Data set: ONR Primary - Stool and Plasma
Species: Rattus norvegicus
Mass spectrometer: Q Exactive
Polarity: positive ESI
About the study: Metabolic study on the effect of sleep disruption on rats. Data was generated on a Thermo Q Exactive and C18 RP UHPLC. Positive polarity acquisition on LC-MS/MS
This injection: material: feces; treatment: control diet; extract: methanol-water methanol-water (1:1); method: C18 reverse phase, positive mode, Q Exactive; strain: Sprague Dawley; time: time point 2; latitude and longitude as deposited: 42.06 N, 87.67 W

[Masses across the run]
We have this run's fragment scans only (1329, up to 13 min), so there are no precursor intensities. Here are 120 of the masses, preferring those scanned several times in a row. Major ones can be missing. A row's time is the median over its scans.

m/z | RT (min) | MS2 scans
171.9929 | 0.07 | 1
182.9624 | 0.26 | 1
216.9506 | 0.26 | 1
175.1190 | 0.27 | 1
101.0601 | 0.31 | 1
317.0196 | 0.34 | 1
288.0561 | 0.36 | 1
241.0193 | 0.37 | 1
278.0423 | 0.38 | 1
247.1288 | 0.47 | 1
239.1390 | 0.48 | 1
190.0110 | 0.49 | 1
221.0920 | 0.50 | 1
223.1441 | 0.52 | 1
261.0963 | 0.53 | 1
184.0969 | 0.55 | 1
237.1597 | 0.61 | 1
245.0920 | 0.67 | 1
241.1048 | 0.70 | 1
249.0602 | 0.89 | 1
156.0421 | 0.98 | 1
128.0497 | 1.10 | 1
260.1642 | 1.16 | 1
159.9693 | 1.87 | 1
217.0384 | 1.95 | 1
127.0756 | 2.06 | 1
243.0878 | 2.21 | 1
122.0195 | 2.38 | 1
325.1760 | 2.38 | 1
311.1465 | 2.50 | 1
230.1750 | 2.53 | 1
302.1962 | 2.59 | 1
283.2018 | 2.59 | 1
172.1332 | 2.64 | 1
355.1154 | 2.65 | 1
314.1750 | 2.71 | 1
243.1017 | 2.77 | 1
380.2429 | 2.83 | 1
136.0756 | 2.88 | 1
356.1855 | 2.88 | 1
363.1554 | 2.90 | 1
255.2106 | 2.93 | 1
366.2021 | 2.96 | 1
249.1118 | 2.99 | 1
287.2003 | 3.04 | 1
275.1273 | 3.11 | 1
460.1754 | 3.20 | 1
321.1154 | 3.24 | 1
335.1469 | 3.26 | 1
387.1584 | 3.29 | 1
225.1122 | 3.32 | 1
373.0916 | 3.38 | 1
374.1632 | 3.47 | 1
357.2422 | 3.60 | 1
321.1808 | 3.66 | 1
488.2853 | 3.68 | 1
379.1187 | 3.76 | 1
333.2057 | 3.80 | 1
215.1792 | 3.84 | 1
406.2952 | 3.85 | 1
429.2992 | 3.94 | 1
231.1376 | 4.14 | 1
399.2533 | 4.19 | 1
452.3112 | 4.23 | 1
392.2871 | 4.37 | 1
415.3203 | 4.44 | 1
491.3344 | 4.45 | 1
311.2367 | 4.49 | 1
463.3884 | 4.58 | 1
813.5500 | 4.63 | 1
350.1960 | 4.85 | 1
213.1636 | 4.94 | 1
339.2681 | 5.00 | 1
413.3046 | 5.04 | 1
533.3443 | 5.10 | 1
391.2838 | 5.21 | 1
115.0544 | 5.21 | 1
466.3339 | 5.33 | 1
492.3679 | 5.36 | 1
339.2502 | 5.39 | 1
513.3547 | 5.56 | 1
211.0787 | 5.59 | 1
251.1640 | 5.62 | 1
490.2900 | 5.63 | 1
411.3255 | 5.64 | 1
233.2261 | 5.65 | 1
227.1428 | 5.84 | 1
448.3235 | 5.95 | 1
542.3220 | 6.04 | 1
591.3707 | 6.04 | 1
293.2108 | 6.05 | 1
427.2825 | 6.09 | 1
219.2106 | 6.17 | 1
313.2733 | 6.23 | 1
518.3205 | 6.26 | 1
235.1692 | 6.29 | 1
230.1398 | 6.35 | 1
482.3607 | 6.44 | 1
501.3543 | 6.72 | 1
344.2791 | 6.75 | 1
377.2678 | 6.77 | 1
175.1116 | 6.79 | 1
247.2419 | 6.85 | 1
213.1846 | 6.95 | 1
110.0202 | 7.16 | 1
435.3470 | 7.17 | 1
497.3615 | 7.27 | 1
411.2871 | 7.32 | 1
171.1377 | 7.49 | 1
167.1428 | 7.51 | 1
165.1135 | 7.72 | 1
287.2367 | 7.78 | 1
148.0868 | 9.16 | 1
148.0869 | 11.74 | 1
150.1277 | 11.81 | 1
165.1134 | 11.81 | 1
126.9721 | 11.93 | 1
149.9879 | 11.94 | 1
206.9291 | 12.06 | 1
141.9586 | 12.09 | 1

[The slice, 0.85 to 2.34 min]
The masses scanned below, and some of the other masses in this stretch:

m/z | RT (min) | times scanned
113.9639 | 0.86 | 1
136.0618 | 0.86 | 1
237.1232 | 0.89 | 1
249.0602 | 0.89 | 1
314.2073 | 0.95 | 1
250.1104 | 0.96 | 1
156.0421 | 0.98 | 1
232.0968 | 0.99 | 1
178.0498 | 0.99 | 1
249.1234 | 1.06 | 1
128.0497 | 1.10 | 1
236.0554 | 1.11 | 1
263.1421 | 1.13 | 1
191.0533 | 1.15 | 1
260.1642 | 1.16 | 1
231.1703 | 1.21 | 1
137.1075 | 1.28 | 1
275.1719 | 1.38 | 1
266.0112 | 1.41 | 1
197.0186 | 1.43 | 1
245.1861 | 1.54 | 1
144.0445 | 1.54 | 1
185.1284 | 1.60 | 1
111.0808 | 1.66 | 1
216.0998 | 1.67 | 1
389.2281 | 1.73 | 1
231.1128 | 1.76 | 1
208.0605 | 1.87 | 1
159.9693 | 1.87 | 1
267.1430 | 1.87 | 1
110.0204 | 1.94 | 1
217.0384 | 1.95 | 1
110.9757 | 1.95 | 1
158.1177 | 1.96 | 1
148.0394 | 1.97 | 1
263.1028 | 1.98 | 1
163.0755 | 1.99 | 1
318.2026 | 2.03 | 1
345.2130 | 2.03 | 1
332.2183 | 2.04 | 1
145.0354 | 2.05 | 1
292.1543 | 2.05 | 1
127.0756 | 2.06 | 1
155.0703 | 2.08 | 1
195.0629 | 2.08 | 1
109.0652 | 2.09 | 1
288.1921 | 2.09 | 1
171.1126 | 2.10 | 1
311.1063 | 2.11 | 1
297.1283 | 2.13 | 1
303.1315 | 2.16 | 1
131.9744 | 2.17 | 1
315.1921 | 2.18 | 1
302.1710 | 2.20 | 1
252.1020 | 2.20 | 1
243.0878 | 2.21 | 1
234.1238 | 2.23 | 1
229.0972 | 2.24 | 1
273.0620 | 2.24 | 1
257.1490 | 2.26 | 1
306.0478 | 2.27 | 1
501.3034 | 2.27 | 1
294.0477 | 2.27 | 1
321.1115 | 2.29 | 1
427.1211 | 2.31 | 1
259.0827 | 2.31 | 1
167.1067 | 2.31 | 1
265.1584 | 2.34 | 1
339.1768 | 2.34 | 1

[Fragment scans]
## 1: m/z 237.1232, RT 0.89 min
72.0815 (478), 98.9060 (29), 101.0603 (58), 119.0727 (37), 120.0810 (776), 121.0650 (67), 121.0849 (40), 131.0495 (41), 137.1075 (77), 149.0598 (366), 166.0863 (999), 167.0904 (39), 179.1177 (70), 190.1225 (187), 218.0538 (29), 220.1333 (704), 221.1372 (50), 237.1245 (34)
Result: Ion C12H17N2O3+, likely [M+H]+ of C12H16N2O3; structure open.
Ranked candidates for C12H16N2O3 [M+H]+: Ala-phe, CC(N)C(=O)NC(Cc1ccccc1)C(=O)O, p=0.16; beta-Ala-Phe, NCCC(=O)NC(Cc1ccccc1)C(=O)O, p=0.10; 2-[[2-(methylamino)acetyl]amino]-3-phenylpropanoic acid, CNCC(=O)NC(Cc1ccccc1)C(=O)O (in silico), p=0.03; not listed, p=0.71
Fragment ions: m/z 237.1245 precursor; m/z 179.1177 C10H15N2O+ loss of C2H2O2; m/z 166.0863 C9H12NO2+ loss of C3H5NO; m/z 149.0598 C9H9O2+ loss of C3H8N2O; m/z 137.1075 C8H13N2+; m/z 131.0495 C9H7O+; m/z 121.0650 C8H9O+; m/z 120.0810 C8H10N+; m/z 101.0603 C5H9O2+; m/z 72.0815 C4H10N+

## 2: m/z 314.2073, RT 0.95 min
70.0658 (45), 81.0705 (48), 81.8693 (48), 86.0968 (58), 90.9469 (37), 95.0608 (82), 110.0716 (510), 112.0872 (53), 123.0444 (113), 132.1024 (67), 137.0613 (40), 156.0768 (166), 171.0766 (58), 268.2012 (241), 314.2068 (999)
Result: The ion is C15H28N3O4+.
Fragment ions: m/z 314.2068 precursor; m/z 171.0766 C7H11N2O3+; m/z 156.0768 C6H10N3O2+; m/z 132.1024 C6H14NO2+; m/z 123.0444 C7H7O2+; m/z 112.0872 C5H10N3+; m/z 110.0716 C5H8N3+; m/z 95.0608 C5H7N2+; m/z 86.0968 C5H12N+; m/z 81.0705 C6H9+; m/z 70.0658 C4H8N+

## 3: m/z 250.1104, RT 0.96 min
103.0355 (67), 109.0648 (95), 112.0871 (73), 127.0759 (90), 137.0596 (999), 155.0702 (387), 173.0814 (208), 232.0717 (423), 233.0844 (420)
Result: Ion C10H20NO4S+, likely [M+NH4]+ of C10H16O4S; structure open.
Fragment ions: m/z 233.0844 C10H17O4S+ loss of NH3; m/z 173.0814 C8H13O4+ loss of C2H7NS; m/z 155.0702 C8H11O3+; m/z 137.0596 C8H9O2+; m/z 127.0759 C7H11O2+; m/z 109.0648 C7H9O+

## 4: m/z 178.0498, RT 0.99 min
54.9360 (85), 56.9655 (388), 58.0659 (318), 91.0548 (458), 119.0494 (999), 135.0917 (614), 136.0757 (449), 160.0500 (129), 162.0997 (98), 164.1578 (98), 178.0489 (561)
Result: Ion formula probably C9H8NO3+. Possibly formed in the source.

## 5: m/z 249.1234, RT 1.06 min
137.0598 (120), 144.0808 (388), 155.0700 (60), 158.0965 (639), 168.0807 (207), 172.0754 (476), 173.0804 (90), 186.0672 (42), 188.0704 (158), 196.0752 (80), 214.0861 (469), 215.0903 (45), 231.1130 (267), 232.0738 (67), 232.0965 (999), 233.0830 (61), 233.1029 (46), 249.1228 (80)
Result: Ion C13H17N2O3+, likely [M+H]+ of C13H16N2O3; structure open.
Ranked candidates for C13H16N2O3 [M+H]+: 2-amino-3-[2-(2-hydroxyethyl)-1H-indol-3-yl]propanoic acid, NC(Cc1c(CCO)[nH]c2ccccc12)C(=O)O, p=0.19; NC(CC12OCCC1Nc1ccccc12)C(=O)O, p=0.03; NC(CC12CCOC1Nc1ccccc12)C(=O)O, p=0.03; not listed, p=0.75
Fragment ions: m/z 249.1228 precursor; m/z 232.0965 C13H14NO3+ loss of NH3; m/z 231.1130 C13H15N2O2+ loss of H2O; m/z 214.0861 C13H12NO2+ loss of H2O + NH3; m/z 196.0752 C13H10NO+ loss of 2 H2O + NH3; m/z 188.0704 C11H10NO2+ loss of C2H7NO; m/z 172.0754 C11H10NO+ loss of C2H7NO2; m/z 168.0807 C12H10N+; m/z 158.0965 C11H12N+ loss of C2H5NO3; m/z 155.0700 C8H11O3+ loss of C5H6N2; m/z 144.0808 C10H10N+; m/z 137.0598 C8H9O2+

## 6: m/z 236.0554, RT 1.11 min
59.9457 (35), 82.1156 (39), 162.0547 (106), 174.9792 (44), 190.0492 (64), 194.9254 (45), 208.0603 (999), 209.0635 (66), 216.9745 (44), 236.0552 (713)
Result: Ion C11H10NO5+, likely [M+H]+ of C11H9NO5; structure open.
Fragment ions: m/z 236.0552 precursor; m/z 208.0603 C10H10NO4+ loss of CO; m/z 190.0492 C10H8NO3+ loss of CH2O2; m/z 162.0547 C9H8NO2+ loss of C2H2O3

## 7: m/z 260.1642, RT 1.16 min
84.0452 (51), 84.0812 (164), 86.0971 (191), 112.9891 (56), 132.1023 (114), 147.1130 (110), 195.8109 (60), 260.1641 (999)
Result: Ion formula probably C16H22NO2+.
Fragment ions: m/z 260.1641 precursor; m/z 132.1023 C6H14NO2+; m/z 86.0971 C5H12N+; m/z 84.0812 C5H10N+; m/z 84.0452 C4H6NO+

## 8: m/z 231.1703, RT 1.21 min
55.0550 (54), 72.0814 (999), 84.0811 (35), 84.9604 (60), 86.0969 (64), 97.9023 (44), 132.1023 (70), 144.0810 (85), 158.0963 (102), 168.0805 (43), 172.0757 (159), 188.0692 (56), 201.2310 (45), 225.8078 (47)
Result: Ion C11H23N2O3+, likely [M+H]+ of C11H22N2O3; structure open. Class: Carboxylic acids and derivatives.
Ranked candidates for C11H22N2O3 [M+H]+: Valylleucine, CC(C)CC(NC(=O)C(N)C(C)C)C(=O)O, p=0.18; ValylIsoleucine, CCC(C)C(NC(=O)C(N)C(C)C)C(=O)O, p=0.06; not listed, p=0.76
Fragment ions: m/z 132.1023 C6H14NO2+ loss of C5H9NO; m/z 86.0969 C5H12N+; m/z 72.0814 C4H10N+; m/z 55.0550 C4H7+

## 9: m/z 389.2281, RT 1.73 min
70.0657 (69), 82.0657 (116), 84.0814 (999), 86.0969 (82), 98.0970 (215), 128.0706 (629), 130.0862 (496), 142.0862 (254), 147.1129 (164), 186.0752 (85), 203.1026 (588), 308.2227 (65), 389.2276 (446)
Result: Ion C18H33N2O7+, likely [M+H]+ of C18H32N2O7; structure open. Class: Carboxylic acids and derivatives.
Fragment ions: m/z 389.2276 precursor; m/z 203.1026 C8H15N2O4+; m/z 147.1129 C6H15N2O2+; m/z 142.0862 C7H12NO2+; m/z 130.0862 C6H12NO2+; m/z 128.0706 C6H10NO2+; m/z 98.0970 C6H12N+; m/z 86.0969 C5H12N+; m/z 84.0814 C5H10N+; m/z 82.0657 C5H8N+; m/z 70.0657 C4H8N+

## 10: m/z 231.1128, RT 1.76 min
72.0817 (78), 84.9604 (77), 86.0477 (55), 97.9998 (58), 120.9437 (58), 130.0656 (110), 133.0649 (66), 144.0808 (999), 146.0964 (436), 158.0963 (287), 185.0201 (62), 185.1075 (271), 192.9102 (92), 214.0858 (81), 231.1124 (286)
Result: Ion C13H15N2O2+, likely [M+H]+ of C13H14N2O2; structure open.
Fragment ions: m/z 231.1124 precursor; m/z 214.0858 C13H12NO2+ loss of NH3; m/z 185.1075 C12H13N2+ loss of CH2O2; m/z 158.0963 C11H12N+ loss of C2H3NO2; m/z 146.0964 C10H12N+ loss of C3H3NO2; m/z 144.0808 C10H10N+ loss of C3H5NO2; m/z 133.0649 C9H9O+ loss of C4H6N2O; m/z 130.0656 C9H8N+; m/z 72.0817 C4H10N+

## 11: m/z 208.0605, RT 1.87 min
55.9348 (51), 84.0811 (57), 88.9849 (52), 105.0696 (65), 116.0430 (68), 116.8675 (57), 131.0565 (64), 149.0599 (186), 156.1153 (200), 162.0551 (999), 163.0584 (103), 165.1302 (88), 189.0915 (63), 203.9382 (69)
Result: Ion formula probably C10H10NO4+.
Ranked candidates for C10H9NO4 [M+H]+: 2-(6-hydroxy-2-oxo-1,3-dihydroindol-3-yl)acetic acid, O=C(O)CC1C(=O)Nc2cc(O)ccc21, p=0.05; 2-(5,6-dihydroxy-1H-indol-3-yl)acetic acid, O=C(O)Cc1c[nH]c2cc(O)c(O)cc12, p=0.04; JS-1, O=C(O)C1Cc2cc(O)c(O)cc2C=N1, p=0.03; not listed, p=0.88
Fragment ions: m/z 162.0551 C9H8NO2+ loss of CH2O2; m/z 149.0599 C9H9O2+ loss of CHNO2; m/z 105.0696 C8H9+

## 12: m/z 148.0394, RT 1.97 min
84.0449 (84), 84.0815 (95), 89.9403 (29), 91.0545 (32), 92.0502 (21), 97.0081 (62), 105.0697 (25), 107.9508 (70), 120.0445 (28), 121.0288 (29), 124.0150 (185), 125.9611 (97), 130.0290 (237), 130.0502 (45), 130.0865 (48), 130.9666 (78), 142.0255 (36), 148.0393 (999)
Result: The ion is C8H6NO2+.

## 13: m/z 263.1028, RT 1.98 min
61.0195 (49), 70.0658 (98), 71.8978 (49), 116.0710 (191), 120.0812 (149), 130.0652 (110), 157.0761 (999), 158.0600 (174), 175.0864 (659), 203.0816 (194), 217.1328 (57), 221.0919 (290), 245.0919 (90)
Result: Ion C13H15N2O4+, likely [M+H]+ of C13H14N2O4; structure open. Class: Indoles and derivatives.
Ranked candidates for C13H14N2O4 [M+H]+: CC(=O)N1C(C(=O)O)CC2(O)c3ccccc3NC12, p=0.40; 2-acetamido-3-(2-oxo-1,3-dihydroindol-3-yl)propanoic acid, CC(=O)NC(CC1C(=O)Nc2ccccc21)C(=O)O, p=0.16; not listed, p=0.44
Fragment ions: m/z 245.0919 C13H13N2O3+ loss of H2O; m/z 221.0919 C11H13N2O3+ loss of C2H2O; m/z 203.0816 C11H11N2O2+ loss of C2H4O2; m/z 175.0864 C10H11N2O+ loss of C3H4O3; m/z 158.0600 C10H8NO+; m/z 157.0761 C10H9N2+; m/z 130.0652 C9H8N+; m/z 120.0812 C8H10N+; m/z 116.0710 C5H10NO2+; m/z 70.0658 C4H8N+

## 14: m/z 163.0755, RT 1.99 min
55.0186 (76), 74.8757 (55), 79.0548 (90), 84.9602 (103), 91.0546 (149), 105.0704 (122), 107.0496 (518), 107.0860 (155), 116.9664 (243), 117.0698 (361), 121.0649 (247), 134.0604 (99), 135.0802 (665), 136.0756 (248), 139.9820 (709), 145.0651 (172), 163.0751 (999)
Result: The ion is C10H11O2+.
Fragment ions: m/z 163.0751 precursor; m/z 145.0651 C10H9O+ loss of H2O; m/z 135.0802 C9H11O+ loss of CO; m/z 121.0649 C8H9O+ loss of C2H2O; m/z 117.0698 C9H9+ loss of CH2O2; m/z 107.0860 C8H11+ loss of C2O2; m/z 107.0496 C7H7O+ loss of C3H4O; m/z 105.0704 C8H9+ loss of C2H2O2; m/z 91.0546 C7H7+ loss of C3H4O2; m/z 79.0548 C6H7+ loss of C4H4O2; m/z 55.0186 C3H3O+

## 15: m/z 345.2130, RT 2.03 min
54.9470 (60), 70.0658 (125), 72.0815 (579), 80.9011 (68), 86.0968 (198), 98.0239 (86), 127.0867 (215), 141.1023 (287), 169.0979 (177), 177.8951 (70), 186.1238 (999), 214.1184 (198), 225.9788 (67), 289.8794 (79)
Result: Ion C15H29N4O5+, likely [M+H]+ of C15H28N4O5; structure open.
Ranked candidates for C15H28N4O5 [M+H]+: Asn-Val-Ile, CCC(C)C(NC(=O)C(NC(=O)C(N)CC(N)=O)C(C)C)C(=O)O, p=0.11; Asn-Val-Leu, CC(C)CC(NC(=O)C(NC(=O)C(N)CC(N)=O)C(C)C)C(=O)O, p=0.05; not listed, p=0.84
Fragment ions: m/z 214.1184 C9H16N3O3+; m/z 186.1238 C8H16N3O2+; m/z 169.0979 C8H13N2O2+; m/z 141.1023 C7H13N2O+; m/z 127.0867 C6H11N2O+; m/z 98.0239 C4H4NO2+; m/z 86.0968 C5H12N+; m/z 72.0815 C4H10N+; m/z 70.0658 C4H8N+

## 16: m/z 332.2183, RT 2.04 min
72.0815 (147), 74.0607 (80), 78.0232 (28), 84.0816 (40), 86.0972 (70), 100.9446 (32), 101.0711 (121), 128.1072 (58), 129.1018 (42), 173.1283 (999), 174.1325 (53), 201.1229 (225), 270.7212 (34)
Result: Ion C15H30N3O5+, likely [M+H]+ of C15H29N3O5; structure open. Class: Carboxylic acids and derivatives.
Ranked candidates for C15H29N3O5 [M+H]+: Thr-Val-Leu, CC(C)CC(NC(=O)C(NC(=O)C(N)C(C)O)C(C)C)C(=O)O, p=0.21; Thr-Val-Ile, CCC(C)C(NC(=O)C(NC(=O)C(N)C(C)O)C(C)C)C(=O)O, p=0.09; not listed, p=0.70
Fragment ions: m/z 201.1229 C9H17N2O3+; m/z 173.1283 C8H17N2O2+; m/z 129.1018 C6H13N2O+; m/z 128.1072 C7H14NO+; m/z 101.0711 C4H9N2O+; m/z 86.0972 C5H12N+; m/z 74.0607 C3H8NO+; m/z 72.0815 C4H10N+

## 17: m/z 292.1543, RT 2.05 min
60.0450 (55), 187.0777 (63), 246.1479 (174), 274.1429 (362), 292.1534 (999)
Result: Ion C16H22NO4+, likely [M+H]+ of C16H21NO4; structure open.

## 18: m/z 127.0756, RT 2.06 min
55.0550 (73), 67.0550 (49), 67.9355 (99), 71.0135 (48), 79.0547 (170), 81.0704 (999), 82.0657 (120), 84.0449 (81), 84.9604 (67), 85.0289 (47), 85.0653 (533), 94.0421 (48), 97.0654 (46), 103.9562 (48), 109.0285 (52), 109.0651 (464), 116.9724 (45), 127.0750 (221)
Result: Ion C7H11O2+, likely [M+H]+ of C7H10O2; structure open.
Fragment ions: m/z 127.0750 precursor; m/z 109.0651 C7H9O+ loss of H2O; m/z 97.0654 C6H9O+ loss of CH2O; m/z 85.0653 C5H9O+ loss of C2H2O; m/z 85.0289 C4H5O2+ loss of C3H6; m/z 81.0704 C6H9+ loss of CH2O2; m/z 79.0547 C6H7+ loss of CH4O2; m/z 71.0135 C3H3O2+ loss of C4H8; m/z 67.0550 C5H7+ loss of C2H4O2; m/z 55.0550 C4H7+ loss of C3H4O2

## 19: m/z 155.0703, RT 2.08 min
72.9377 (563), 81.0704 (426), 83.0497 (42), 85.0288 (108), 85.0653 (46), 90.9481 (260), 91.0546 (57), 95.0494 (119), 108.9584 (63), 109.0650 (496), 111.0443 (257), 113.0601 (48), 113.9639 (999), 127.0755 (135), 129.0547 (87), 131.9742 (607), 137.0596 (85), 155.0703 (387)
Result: The ion is C8H11O3+. Some main peaks are unassigned, so the spectrum may be mixed.

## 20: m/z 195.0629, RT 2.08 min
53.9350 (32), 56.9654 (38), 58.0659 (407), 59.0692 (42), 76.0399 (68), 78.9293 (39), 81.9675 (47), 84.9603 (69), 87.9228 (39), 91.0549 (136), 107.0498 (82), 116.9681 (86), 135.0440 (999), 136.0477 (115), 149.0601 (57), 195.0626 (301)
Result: Ion formula probably C8H12NaO4+. This ion alone may not settle the call.
Fragment ions: m/z 195.0626 precursor; m/z 135.0440 C8H7O2+; m/z 107.0498 C7H7O+; m/z 91.0549 C7H7+

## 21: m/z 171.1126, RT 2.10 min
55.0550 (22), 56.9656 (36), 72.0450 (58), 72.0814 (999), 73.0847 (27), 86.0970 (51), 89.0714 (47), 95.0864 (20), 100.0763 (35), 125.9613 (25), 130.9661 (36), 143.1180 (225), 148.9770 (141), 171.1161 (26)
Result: Ion C8H15N2O2+, likely [M+H]+ of C8H14N2O2; structure open.
Ranked candidates for C8H14N2O2 [M+H]+: 2-methyl-5-propan-2-yl-2,5-dihydropyrazine-3,6-diol, CC1N=C(O)C(C(C)C)N=C1O, p=0.35; not listed, p=0.65
Fragment ions: m/z 143.1180 C7H15N2O+ loss of CO; m/z 89.0714 C3H9N2O+ loss of C5H6O; m/z 86.0970 C5H12N+ loss of C3H3NO2; m/z 72.0814 C4H10N+ loss of C4H5NO2; m/z 72.0450 C3H6NO+ loss of C5H9NO

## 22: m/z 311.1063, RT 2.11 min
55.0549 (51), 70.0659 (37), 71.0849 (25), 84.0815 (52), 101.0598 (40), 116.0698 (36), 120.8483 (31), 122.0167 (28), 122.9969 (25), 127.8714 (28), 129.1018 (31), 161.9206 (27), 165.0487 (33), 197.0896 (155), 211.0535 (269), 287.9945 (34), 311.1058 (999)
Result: Mass differences fit C6H10O4 to 165.0487. Fragments with one fitting formula: 101.0598 C5H9O2+. No confident formula. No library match.

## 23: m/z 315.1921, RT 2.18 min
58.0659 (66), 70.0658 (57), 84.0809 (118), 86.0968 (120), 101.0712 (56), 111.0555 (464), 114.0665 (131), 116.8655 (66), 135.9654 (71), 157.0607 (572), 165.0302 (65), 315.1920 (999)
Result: Fragments with one fitting formula: 157.0607 C6H9N2O3+, 114.0665 C4H8N3O+, 111.0555 C5H7N2O+, 101.0712 C4H9N2O+, 86.0968 C5H12N+, 84.0809 C5H10N+, 70.0658 C4H8N+. No confident formula. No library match.

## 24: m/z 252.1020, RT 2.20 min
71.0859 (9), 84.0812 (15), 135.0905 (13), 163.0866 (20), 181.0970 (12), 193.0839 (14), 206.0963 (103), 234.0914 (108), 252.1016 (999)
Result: Ion formula probably C16H14NO2+.
Fragment ions: m/z 252.1016 precursor; m/z 234.0914 C16H12NO+ loss of H2O; m/z 206.0963 C15H12N+ loss of CH2O2

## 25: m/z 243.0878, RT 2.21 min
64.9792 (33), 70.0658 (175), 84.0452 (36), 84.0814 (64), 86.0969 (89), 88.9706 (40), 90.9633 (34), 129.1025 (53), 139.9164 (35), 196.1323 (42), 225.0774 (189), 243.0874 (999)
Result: Mass differences fit H2O to 225.0774. Fragments with one fitting formula: 129.1025 C6H13N2O+, 86.0969 C5H12N+, 84.0814 C5H10N+, 70.0658 C4H8N+. No confident formula. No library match.

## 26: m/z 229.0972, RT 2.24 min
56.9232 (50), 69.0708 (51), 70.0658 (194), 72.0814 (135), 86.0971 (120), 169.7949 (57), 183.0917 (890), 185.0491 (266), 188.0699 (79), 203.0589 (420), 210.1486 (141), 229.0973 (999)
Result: Ion C13H13N2O2+, likely [M+H]+ of C13H12N2O2; structure open.
Ranked candidates for C13H12N2O2 [M+H]+: 1,4,5,10-tetrahydrophenazine-1-carboxylic acid, O=C(O)C1C=CCC2=C1Nc1ccccc1N2, p=0.21; CC1=NC(C(=O)O)Cc2c1[nH]c1ccccc21, p=0.10; not listed, p=0.69
Fragment ions: m/z 229.0973 precursor; m/z 188.0699 C11H10NO2+ loss of C2H3N; m/z 183.0917 C12H11N2+ loss of CH2O2; m/z 70.0658 C4H8N+; m/z 69.0708 C5H9+

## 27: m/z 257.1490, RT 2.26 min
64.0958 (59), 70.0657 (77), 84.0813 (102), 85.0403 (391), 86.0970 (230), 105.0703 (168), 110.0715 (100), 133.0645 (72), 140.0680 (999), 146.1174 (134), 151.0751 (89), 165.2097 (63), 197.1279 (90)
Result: Fragments with one fitting formula: 146.1174 C7H16NO2+, 133.0645 C9H9O+, 110.0715 C5H8N3+, 105.0703 C8H9+, 86.0970 C5H12N+, 85.0403 C3H5N2O+, 84.0813 C5H10N+, 70.0657 C4H8N+. No confident formula. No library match.

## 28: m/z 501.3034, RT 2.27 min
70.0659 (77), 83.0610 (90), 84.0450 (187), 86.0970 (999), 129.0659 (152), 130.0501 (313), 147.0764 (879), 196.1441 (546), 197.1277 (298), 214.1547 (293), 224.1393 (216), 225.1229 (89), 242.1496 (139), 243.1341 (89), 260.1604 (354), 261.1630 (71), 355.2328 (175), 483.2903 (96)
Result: Ion C22H41N6O7+, likely [M+H]+ of C22H40N6O7; structure open. Class: Polypeptides.
Ranked candidates for C22H40N6O7 [M+H]+: CC(C)CC(NC(=O)C(N)CCC(N)=O)C(=O)NC(CC(C)C)C(=O)NC(CCC(N)=O)C(=O)O (in silico), p=0.11; CCC(C)C(NC(=O)C(N)CCC(N)=O)C(=O)NC(CC(C)C)C(=O)NC(CCC(N)=O)C(=O)O (in silico), p=0.04; not listed, p=0.85
Fragment ions: m/z 260.1604 C11H22N3O4+; m/z 243.1341 C11H19N2O4+; m/z 242.1496 C11H20N3O3+; m/z 225.1229 C11H17N2O3+; m/z 224.1393 C11H18N3O2+; m/z 214.1547 C10H20N3O2+; m/z 196.1441 C10H18N3O+; m/z 147.0764 C5H11N2O3+; m/z 130.0501 C5H8NO3+; m/z 129.0659 C5H9N2O2+; m/z 86.0970 C5H12N+; m/z 84.0450 C4H6NO+; m/z 83.0610 C4H7N2+; m/z 70.0659 C4H8N+

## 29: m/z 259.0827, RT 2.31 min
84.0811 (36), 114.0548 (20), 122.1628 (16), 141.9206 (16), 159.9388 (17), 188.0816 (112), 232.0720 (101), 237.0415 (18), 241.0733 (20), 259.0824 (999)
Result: Ion formula probably C12H11N4O3+.
Fragment ions: m/z 259.0824 precursor; m/z 232.0720 C11H10N3O3+ loss of HCN; m/z 188.0816 C10H10N3O+ loss of C2HNO2

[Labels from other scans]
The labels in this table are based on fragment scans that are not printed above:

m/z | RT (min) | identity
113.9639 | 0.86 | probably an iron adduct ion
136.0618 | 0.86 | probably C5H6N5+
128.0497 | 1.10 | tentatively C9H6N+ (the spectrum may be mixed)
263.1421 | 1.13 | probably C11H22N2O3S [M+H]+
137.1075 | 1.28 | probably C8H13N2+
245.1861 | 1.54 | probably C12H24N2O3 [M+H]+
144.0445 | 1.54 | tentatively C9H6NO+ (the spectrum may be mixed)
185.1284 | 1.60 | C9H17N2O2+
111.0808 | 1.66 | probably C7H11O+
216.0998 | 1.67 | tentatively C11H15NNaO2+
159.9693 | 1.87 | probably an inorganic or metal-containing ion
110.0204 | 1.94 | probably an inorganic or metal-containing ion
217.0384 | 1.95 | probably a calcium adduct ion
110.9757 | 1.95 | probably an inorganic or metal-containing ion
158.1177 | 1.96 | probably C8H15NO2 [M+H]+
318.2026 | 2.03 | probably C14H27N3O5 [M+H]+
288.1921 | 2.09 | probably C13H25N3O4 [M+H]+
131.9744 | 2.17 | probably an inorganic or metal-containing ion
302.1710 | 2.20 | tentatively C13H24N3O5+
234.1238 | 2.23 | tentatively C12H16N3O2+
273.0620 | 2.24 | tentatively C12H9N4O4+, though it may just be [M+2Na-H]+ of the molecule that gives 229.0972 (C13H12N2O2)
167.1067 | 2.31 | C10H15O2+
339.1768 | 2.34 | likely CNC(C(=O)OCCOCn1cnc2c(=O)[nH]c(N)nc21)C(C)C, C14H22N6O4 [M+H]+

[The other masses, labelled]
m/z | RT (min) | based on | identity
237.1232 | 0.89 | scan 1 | probably C12H16N2O3 [M+H]+
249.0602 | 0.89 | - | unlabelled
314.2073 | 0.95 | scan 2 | C15H28N3O4+
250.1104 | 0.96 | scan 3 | probably C10H16O4S [M+NH4]+
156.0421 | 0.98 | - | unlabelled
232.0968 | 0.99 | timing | probably [M+H-NH3]+ of the molecule that gives 249.1234 (C13H16N2O3)
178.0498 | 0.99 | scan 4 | tentatively C9H8NO3+
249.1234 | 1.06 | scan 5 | probably C13H16N2O3 [M+H]+
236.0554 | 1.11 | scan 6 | probably C11H9NO5 [M+H]+
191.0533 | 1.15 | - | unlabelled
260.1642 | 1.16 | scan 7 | tentatively C16H22NO2+
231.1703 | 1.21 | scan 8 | probably C11H22N2O3 [M+H]+
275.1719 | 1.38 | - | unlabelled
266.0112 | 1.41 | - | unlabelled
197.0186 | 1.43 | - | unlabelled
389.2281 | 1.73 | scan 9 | probably C18H32N2O7 [M+H]+
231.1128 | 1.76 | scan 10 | probably C13H14N2O2 [M+H]+
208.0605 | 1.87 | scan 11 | tentatively C10H10NO4+
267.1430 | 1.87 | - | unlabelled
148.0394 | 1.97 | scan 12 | probably C8H6NO2+
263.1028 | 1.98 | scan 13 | probably C13H14N2O4 [M+H]+
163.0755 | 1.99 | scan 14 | C10H11O2+
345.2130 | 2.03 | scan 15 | probably C15H28N4O5 [M+H]+
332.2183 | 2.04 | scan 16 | probably C15H29N3O5 [M+H]+
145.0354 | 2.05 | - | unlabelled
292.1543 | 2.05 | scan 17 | probably C16H21NO4 [M+H]+
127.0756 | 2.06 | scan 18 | probably C7H10O2 [M+H]+
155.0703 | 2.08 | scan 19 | probably C8H11O3+ (the spectrum may be mixed)
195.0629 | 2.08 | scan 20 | tentatively C8H12NaO4+
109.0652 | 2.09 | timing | probably [M+H-H2O]+ of the molecule that gives 127.0756 (C7H10O2)
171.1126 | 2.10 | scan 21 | probably C8H14N2O2 [M+H]+
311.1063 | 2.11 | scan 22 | unlabelled
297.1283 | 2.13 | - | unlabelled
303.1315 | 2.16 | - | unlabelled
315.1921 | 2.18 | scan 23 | unlabelled
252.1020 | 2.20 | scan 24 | tentatively C16H14NO2+
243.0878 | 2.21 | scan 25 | unlabelled
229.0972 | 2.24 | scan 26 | probably C13H12N2O2 [M+H]+
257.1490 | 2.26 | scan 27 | unlabelled
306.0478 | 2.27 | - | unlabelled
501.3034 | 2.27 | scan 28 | probably C22H40N6O7 [M+H]+
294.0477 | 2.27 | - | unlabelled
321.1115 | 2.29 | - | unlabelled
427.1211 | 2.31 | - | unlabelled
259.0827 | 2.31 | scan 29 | tentatively C12H11N4O3+
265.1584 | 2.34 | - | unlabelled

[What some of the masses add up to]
- At 1.06 min, 2 masses probably come from one molecule, C13H16N2O3: 249.1234 [M+H]+ and 232.0968 [M+H-NH3]+.
- At 2.06 min, 2 masses probably come from one molecule, C7H10O2: 127.0756 [M+H]+ and 109.0652 [M+H-H2O]+.